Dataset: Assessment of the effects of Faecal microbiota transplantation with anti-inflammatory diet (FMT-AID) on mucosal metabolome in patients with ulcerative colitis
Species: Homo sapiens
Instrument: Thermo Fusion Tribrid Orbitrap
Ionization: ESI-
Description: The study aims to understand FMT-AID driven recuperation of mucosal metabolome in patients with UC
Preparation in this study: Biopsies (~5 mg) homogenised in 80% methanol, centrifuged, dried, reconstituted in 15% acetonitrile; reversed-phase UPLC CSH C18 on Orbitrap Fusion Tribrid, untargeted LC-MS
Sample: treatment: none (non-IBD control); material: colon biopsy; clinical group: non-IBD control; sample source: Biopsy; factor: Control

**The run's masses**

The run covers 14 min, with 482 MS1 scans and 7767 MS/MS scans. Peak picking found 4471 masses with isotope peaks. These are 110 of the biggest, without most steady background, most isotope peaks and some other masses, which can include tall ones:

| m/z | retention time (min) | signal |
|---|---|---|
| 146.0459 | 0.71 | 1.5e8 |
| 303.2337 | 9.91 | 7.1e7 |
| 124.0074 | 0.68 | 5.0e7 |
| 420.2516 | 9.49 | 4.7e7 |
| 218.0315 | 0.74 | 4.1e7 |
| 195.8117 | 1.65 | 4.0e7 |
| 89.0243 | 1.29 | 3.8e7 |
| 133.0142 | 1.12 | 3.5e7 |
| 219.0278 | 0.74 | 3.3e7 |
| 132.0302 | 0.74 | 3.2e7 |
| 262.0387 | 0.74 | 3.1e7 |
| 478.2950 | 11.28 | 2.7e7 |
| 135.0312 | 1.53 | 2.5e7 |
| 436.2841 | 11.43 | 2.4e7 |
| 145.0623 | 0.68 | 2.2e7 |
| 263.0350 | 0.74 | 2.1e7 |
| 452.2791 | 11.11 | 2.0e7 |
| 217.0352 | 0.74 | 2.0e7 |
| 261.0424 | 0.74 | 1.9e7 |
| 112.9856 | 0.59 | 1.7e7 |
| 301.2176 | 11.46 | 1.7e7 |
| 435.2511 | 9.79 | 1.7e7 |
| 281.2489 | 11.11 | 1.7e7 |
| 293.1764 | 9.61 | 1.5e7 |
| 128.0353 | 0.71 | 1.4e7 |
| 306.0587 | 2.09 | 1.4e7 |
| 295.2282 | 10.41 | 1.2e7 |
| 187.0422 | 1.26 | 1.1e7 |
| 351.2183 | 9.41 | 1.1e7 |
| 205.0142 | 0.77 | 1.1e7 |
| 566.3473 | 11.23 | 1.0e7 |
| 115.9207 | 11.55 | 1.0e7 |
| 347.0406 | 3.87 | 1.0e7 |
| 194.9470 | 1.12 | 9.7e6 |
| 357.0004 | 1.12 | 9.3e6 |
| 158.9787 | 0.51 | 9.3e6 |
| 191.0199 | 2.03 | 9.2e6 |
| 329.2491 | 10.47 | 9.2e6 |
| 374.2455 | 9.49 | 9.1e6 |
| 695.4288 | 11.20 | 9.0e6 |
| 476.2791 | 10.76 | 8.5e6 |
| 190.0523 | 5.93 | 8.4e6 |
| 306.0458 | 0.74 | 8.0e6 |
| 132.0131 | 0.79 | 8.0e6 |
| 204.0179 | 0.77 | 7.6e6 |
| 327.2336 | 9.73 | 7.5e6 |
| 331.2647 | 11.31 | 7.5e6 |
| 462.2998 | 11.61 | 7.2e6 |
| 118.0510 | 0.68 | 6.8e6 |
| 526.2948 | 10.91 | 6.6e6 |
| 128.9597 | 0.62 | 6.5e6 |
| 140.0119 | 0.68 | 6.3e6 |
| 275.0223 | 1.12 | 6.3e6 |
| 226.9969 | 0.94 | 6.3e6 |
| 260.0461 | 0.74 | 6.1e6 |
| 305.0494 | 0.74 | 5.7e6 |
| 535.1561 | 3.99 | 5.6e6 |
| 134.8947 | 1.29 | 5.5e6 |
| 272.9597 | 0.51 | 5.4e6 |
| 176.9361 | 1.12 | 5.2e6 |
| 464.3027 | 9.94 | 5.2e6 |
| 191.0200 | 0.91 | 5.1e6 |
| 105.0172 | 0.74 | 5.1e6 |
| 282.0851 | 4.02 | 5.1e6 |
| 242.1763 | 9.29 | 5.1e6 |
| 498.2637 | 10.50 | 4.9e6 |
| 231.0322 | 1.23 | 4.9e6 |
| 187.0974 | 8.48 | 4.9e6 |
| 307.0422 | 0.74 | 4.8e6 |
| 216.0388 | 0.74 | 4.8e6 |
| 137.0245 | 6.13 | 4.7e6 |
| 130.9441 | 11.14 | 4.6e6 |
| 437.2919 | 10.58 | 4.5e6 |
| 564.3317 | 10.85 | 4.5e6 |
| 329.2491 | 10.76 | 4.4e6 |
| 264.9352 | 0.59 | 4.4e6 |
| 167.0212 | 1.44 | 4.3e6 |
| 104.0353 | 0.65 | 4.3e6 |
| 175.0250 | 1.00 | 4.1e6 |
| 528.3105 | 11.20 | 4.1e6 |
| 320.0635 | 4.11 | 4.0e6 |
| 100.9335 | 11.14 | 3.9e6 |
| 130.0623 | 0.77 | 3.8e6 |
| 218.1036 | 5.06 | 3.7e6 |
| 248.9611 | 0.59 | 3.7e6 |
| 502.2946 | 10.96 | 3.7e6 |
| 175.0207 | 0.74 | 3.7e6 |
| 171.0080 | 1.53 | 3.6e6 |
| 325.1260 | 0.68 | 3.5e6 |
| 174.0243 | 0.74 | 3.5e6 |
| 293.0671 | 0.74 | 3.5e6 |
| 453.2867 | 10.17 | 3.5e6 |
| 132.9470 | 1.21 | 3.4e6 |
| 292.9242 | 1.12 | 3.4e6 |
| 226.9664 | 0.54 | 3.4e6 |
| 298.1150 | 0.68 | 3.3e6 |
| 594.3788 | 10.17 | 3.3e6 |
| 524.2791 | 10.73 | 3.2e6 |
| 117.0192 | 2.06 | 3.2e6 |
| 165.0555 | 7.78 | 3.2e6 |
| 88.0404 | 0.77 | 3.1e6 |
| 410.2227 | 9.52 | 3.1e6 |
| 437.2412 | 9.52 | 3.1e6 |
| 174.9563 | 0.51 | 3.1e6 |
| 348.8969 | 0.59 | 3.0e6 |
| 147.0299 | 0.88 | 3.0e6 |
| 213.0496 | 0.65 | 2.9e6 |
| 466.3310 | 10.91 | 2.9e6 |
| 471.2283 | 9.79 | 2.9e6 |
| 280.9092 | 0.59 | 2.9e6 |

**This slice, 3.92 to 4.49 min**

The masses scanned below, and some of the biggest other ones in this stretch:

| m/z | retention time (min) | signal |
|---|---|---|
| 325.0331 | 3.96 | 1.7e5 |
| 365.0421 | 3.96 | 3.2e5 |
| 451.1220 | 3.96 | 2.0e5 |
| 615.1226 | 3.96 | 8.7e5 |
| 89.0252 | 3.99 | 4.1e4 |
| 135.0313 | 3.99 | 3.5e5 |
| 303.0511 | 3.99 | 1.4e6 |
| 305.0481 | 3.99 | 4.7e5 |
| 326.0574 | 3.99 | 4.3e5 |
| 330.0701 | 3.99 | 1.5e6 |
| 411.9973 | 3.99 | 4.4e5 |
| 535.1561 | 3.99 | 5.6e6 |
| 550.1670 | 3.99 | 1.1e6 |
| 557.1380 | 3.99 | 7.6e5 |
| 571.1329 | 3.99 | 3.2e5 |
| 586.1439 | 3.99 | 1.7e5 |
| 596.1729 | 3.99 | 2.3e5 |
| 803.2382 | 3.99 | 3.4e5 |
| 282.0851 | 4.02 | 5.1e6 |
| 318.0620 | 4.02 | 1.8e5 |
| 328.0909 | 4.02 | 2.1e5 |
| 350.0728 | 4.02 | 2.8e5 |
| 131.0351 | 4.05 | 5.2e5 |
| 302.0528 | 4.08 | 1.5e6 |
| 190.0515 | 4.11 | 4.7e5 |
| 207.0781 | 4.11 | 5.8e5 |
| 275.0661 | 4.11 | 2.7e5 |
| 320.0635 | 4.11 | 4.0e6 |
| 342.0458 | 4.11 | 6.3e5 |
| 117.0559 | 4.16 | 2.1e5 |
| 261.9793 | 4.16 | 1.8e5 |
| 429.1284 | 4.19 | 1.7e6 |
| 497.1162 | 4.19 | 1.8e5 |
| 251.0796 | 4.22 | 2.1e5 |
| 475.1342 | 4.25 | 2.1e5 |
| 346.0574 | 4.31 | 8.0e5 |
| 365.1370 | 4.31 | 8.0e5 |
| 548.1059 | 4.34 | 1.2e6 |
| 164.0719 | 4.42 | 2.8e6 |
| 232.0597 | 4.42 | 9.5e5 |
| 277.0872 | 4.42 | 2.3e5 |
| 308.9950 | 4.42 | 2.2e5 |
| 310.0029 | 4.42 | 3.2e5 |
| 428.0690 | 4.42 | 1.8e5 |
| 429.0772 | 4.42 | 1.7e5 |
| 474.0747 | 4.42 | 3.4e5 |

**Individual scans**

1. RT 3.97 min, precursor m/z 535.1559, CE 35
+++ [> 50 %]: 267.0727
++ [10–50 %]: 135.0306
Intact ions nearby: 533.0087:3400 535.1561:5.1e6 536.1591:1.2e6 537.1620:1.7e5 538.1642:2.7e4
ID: Ion formula C20H23N8O10-; adduct and structure open. (p = 0.99).
Assigned peaks:
135.0306 = C5H3N4O-

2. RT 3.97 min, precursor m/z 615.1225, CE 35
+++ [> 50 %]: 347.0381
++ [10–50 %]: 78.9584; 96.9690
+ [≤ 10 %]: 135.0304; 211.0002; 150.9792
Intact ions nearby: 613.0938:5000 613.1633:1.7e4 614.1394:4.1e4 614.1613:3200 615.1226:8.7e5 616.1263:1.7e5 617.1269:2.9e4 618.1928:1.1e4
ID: Unassigned.

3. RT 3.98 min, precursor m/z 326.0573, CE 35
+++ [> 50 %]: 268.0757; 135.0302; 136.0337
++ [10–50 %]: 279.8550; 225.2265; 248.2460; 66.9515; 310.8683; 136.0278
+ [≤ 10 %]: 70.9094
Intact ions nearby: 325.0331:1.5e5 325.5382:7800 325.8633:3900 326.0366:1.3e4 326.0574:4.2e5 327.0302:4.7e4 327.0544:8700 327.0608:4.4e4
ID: Likely inorganic or metal-containing ion. This scan alone may not settle the call. (p = 0.78)

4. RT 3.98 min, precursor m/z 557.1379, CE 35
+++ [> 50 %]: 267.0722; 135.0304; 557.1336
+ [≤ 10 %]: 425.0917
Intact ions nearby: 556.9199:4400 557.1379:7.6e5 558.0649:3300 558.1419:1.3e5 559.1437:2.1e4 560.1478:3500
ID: Comes out with scan 1, and the two masses fit one molecule, C20H24N8O10, as [M-H]- there and [M+Na-2H]- here. The ion is then C20H22N8NaO10-.
Assigned peaks:
557.1336 = C20H22N8NaO10- precursor
135.0304 = C5H3N4O-

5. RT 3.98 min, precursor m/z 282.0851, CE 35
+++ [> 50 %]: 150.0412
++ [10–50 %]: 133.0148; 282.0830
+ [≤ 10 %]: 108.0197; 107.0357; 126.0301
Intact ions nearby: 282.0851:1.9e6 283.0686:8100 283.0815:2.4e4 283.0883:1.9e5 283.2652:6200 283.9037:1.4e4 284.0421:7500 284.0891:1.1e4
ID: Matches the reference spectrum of Guanosine. Formula C10H13N5O5, ion [M-H]-, structure N=c1nc(O)c2ncn(C3OC(CO)C(O)C3O)c2[nH]1.
Assigned peaks:
282.0830 = C10H12N5O5- precursor
150.0412 = C5H4N5O- (piece *n1cnc2c(O)nc(=N)[nH]c21)
126.0301 = C4H4N3O2- (loss of C6H8N2O3)
108.0197 = C4H2N3O- (loss of C6H10N2O4)
107.0357 = C4H3N4- (loss of C6H9NO5)

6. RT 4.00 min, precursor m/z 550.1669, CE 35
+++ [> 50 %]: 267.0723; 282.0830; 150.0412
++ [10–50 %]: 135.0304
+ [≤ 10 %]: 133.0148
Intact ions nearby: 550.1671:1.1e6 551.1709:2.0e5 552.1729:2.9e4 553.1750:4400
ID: Not annotated.

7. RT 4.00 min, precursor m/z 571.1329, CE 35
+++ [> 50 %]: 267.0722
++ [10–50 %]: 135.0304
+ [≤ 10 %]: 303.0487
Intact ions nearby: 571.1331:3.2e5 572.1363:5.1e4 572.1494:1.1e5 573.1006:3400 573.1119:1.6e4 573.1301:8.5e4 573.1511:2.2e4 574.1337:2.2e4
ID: Comes out with scan 1, and together they fit one molecule, C20H24N8O10, as [M-H]- there and [M+Cl]- here. The ion is then C20H24ClN8O10-.
Assigned peaks:
135.0304 = C5H3N4O-

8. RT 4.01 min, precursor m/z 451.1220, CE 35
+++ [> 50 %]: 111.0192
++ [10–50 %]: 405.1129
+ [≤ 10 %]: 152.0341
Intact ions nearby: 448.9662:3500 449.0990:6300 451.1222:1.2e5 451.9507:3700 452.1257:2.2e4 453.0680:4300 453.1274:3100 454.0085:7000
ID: Ion formula C16H23N2O13-; adduct and structure open. (p = 0.99).
Assigned peaks:
405.1129 = C15H21N2O11- (loss of CH2O2)
111.0192 = C4H3N2O2-

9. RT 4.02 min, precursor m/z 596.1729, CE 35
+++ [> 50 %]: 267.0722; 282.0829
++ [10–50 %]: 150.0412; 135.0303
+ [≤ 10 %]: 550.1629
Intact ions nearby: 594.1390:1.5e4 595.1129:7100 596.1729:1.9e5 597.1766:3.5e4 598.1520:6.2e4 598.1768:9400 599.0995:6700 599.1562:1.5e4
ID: No confident match or formula.

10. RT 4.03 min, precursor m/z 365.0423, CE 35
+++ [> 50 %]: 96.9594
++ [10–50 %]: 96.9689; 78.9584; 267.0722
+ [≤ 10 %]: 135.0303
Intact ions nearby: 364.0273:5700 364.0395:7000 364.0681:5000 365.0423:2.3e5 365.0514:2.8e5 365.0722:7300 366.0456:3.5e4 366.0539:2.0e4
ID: Likely inorganic or metal-containing ion. (p = 0.80) The spectrum may be mixed.

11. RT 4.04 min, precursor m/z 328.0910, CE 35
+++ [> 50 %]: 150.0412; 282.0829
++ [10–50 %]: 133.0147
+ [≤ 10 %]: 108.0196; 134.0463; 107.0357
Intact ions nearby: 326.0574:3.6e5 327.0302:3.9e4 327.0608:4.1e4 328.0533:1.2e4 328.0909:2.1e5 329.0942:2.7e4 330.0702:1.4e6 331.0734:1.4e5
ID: Appears at about the same time as scan 5, and the two masses fit one molecule, C10H13N5O5, as [M-H]- there and [M+HCOO]- here. So this ion is probably C11H14N5O7-.
Assigned peaks:
282.0829 = C10H12N5O5- (loss of CH2O2)
150.0412 = C5H4N5O- (loss of C6H10O6)

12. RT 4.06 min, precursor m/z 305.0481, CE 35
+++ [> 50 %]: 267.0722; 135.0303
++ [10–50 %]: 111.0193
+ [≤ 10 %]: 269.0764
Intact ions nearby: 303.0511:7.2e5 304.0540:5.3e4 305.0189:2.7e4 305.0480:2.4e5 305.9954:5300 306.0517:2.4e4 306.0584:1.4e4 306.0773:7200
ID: [M+Cl]- of C10H12N4O5, probably Inosine, O=c1nc[nH]c2c1ncn2C1OC(CO)C(O)C1O. The selected precursor is its M+2 isotope peak. (p = 0.73)

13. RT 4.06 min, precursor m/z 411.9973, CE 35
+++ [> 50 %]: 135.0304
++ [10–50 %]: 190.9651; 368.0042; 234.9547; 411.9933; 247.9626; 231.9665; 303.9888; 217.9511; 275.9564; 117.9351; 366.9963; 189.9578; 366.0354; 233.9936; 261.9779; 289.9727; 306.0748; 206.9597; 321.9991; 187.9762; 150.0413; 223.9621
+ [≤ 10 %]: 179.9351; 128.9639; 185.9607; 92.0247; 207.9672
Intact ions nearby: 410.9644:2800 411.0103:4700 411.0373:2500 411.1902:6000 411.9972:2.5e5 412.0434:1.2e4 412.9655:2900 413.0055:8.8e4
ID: Losses from the precursor: CO2 to 368.0042.

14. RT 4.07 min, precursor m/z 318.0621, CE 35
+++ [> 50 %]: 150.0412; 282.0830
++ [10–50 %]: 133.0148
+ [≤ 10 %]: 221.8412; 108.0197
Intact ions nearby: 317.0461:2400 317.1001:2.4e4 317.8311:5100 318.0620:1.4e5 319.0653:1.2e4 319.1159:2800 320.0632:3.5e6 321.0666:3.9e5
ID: Comes out with scan 5, and the two masses fit one molecule, C10H13N5O5, as [M-H]- there and [M+Cl]- here. [M+Cl]- of C10H13N5O5, probably Guanosine, Nc1nc2c(ncn2C2OC(CO)C(O)C2O)c(=O)[nH]1. (p = 0.87).
Assigned peaks:
282.0830 = C10H12N5O5- (loss of HCl)
150.0412 = C5H4N5O- (piece *n1cnc2c(=O)[nH]c(N)nc21)
Possible structures for C10H13N5O5 [M+Cl]- (probability):
Guanosine, Nc1nc2c(ncn2C2OC(CO)C(O)C2O)c(=O)[nH]1: 0.87
something else: 0.13

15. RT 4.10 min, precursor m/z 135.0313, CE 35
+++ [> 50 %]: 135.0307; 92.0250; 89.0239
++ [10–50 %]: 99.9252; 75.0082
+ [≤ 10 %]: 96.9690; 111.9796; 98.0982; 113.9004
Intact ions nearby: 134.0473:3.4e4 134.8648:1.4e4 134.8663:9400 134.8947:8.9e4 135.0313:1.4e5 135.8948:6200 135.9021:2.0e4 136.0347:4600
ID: Comes out with scan 1, whose fragments include this mass, so it may be a piece formed before the scan. Without that clue: Ion formula C5H3N4O-; adduct and structure open. This scan alone may not settle the call.

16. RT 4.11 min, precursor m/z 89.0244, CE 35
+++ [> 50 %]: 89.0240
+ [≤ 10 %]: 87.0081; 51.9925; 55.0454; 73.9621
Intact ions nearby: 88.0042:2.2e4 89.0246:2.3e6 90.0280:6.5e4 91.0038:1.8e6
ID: C3H5O3-; most likely C3H6O3 as [M-H]-. No structure assigned.

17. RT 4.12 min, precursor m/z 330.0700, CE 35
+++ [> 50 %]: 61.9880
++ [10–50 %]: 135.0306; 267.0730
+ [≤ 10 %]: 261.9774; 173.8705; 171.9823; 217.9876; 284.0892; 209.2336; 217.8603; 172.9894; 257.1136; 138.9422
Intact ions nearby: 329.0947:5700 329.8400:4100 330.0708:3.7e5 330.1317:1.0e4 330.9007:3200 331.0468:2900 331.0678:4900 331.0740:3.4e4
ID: Not annotated.

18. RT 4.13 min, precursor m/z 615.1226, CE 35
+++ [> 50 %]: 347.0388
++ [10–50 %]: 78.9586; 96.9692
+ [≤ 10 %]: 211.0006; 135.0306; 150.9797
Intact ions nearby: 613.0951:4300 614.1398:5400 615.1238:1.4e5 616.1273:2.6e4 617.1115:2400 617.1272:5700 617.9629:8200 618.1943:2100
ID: No confident match or formula.

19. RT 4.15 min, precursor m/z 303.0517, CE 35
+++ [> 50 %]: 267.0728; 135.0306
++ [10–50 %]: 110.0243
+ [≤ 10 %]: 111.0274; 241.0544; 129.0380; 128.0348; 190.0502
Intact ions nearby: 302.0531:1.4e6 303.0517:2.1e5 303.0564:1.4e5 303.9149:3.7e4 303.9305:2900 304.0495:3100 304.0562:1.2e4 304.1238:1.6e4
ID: [M+Cl]- of C10H12N4O5, probably Inosine, O=c1nc[nH]c2c1ncn2C1OC(CO)C(O)C1O. (p = 0.77).
Assigned peaks:
267.0728 = C10H11N4O5- (loss of HCl)
135.0306 = C5H3N4O- (piece *n1cnc2c(=O)nc[nH]c21)
110.0243 = C5H4NO2- (loss of C5H8ClN3O3)
Possible structures for C10H12N4O5 [M+Cl]- (probability):
Inosine, O=c1nc[nH]c2c1ncn2C1OC(CO)C(O)C1O: 0.77
something else: 0.23

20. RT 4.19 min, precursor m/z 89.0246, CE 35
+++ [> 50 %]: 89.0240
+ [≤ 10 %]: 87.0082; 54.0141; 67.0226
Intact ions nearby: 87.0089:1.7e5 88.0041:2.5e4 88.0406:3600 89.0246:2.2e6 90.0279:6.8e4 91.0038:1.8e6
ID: C3H5O3-; most likely C3H6O3 as [M-H]-. No structure assigned.

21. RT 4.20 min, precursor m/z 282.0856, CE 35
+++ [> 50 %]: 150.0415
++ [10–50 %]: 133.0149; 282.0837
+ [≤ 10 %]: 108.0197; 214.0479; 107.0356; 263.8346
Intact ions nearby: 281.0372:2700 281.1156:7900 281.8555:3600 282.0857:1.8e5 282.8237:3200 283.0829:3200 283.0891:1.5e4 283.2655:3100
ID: [M-H]- of C10H13N5O5, probably Guanosine, Nc1nc2c(ncn2C2OC(CO)C(O)C2O)c(=O)[nH]1. (p = 0.82).
Assigned peaks:
282.0837 = C10H12N5O5- precursor
150.0415 = C5H4N5O- (piece *n1cnc2c(=O)[nH]c(N)nc21)
108.0197 = C4H2N3O- (loss of C6H10N2O4)
Possible structures for C10H13N5O5 [M-H]- (probability):
Guanosine, Nc1nc2c(ncn2C2OC(CO)C(O)C2O)c(=O)[nH]1: 0.82
something else: 0.18

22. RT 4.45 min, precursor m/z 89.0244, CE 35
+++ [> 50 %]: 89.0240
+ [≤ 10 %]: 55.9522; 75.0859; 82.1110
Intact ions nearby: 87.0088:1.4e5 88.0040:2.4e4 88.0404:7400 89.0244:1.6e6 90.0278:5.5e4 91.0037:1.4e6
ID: Ion formula probably C3H5O3-.

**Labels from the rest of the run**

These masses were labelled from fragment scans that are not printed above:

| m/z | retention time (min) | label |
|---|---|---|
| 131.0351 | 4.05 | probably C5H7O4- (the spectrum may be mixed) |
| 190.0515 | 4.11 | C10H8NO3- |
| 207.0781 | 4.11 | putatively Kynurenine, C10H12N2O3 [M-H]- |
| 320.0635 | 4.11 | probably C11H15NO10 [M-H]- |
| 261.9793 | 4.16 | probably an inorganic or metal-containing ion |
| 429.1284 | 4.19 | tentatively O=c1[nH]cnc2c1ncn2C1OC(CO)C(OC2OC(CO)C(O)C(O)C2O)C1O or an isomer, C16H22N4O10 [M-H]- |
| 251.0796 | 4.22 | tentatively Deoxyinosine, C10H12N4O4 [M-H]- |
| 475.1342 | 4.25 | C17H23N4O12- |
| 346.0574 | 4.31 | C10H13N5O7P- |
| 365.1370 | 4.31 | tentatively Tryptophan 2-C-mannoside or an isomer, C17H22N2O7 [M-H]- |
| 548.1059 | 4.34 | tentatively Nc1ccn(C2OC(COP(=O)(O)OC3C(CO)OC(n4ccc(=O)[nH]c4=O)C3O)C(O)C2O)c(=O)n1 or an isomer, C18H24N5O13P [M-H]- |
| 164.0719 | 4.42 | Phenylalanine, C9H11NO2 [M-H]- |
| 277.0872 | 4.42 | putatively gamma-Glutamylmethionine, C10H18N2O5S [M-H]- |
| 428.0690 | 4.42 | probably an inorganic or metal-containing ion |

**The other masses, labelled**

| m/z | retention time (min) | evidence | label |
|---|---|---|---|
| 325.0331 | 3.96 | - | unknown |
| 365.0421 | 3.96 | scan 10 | probably an inorganic or metal-containing ion |
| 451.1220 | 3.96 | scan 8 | C16H23N2O13- |
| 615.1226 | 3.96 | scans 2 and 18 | unknown |
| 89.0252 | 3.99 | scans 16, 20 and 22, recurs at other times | probably C3H6O3 [M-H]- (perhaps background, or a peak's tail) |
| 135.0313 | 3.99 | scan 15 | probably C5H3N4O- |
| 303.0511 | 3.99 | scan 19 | likely Inosine, C10H12N4O5 [M+Cl]- |
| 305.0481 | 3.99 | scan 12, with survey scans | probably an isotope peak of 303.0511 |
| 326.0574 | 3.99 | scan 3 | probably an inorganic or metal-containing ion |
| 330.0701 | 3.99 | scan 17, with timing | probably [M+NO3]- of the molecule that gives 303.0511 (likely Inosine) |
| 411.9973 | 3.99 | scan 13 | unknown |
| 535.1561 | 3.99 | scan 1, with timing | probably [2M-H]- of the molecule that gives 303.0511 (likely Inosine) |
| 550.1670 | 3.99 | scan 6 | unknown |
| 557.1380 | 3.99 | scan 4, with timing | probably [2M+Na-2H]- of the molecule that gives 303.0511 (likely Inosine) |
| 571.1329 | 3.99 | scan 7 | probably C20H24ClN8O10- |
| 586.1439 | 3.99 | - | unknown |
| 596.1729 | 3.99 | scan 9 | unknown |
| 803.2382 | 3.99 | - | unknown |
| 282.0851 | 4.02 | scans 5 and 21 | putatively Guanosine, C10H13N5O5 [M-H]- |
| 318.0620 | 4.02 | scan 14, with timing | probably [M+Cl]- of the molecule that gives 282.0851 (putatively Guanosine) |
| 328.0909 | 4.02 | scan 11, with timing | probably [M+HCOO]- of the molecule that gives 282.0851 (putatively Guanosine) |
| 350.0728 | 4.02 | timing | probably [M-H+HCOONa]- of the molecule that gives 282.0851 (putatively Guanosine) |
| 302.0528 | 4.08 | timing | probably [M-H-H2O]- of the molecule that gives 320.0635 (C11H15NO10) |
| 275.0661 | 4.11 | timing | probably [M-H+HCOONa]- of the molecule that gives 207.0781 (putatively Kynurenine) |
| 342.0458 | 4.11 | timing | probably [M+Na-2H]- of the molecule that gives 320.0635 (C11H15NO10) |
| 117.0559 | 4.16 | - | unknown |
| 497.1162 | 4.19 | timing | probably [M-H+HCOONa]- of the molecule that gives 429.1284 (C16H22N4O10) |
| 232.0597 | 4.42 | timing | probably [M-H+HCOONa]- of the molecule that gives 164.0719 (Phenylalanine) |
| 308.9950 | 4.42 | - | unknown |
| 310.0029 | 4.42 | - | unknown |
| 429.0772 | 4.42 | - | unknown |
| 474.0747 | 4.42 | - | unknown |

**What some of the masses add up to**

- At 3.99 min, 4 masses probably come from one molecule, likely Inosine (C10H12N4O5): 303.0511 [M+Cl]-, 330.0701 [M+NO3]-, 535.1561 [2M-H]- and 557.1380 [2M+Na-2H]-.
- At 4.02 min, 4 masses probably come from one molecule, putatively Guanosine (C10H13N5O5): 282.0851 [M-H]-, 328.0909 [M+HCOO]-, 318.0620 [M+Cl]- and 350.0728 [M-H+HCOONa]-.
- At 4.11 min, 2 masses probably come from one molecule, putatively Kynurenine (C10H12N2O3): 207.0781 [M-H]- and 275.0661 [M-H+HCOONa]-.
- At 4.11 min, 3 masses probably come from one molecule, C11H15NO10: 320.0635 [M-H]-, 342.0458 [M+Na-2H]- and 302.0528 [M-H-H2O]-.
- At 4.19 min, 2 masses probably come from one molecule, tentatively O=c1[nH]cnc2c1ncn2C1OC(CO)C(OC2OC(CO)C(O)C(O)C2O)C1O or an isomer (C16H22N4O10): 429.1284 [M-H]- and 497.1162 [M-H+HCOONa]-.
- At 4.42 min, 2 masses probably come from one molecule, Phenylalanine (C9H11NO2): 164.0719 [M-H]- and 232.0597 [M-H+HCOONa]-.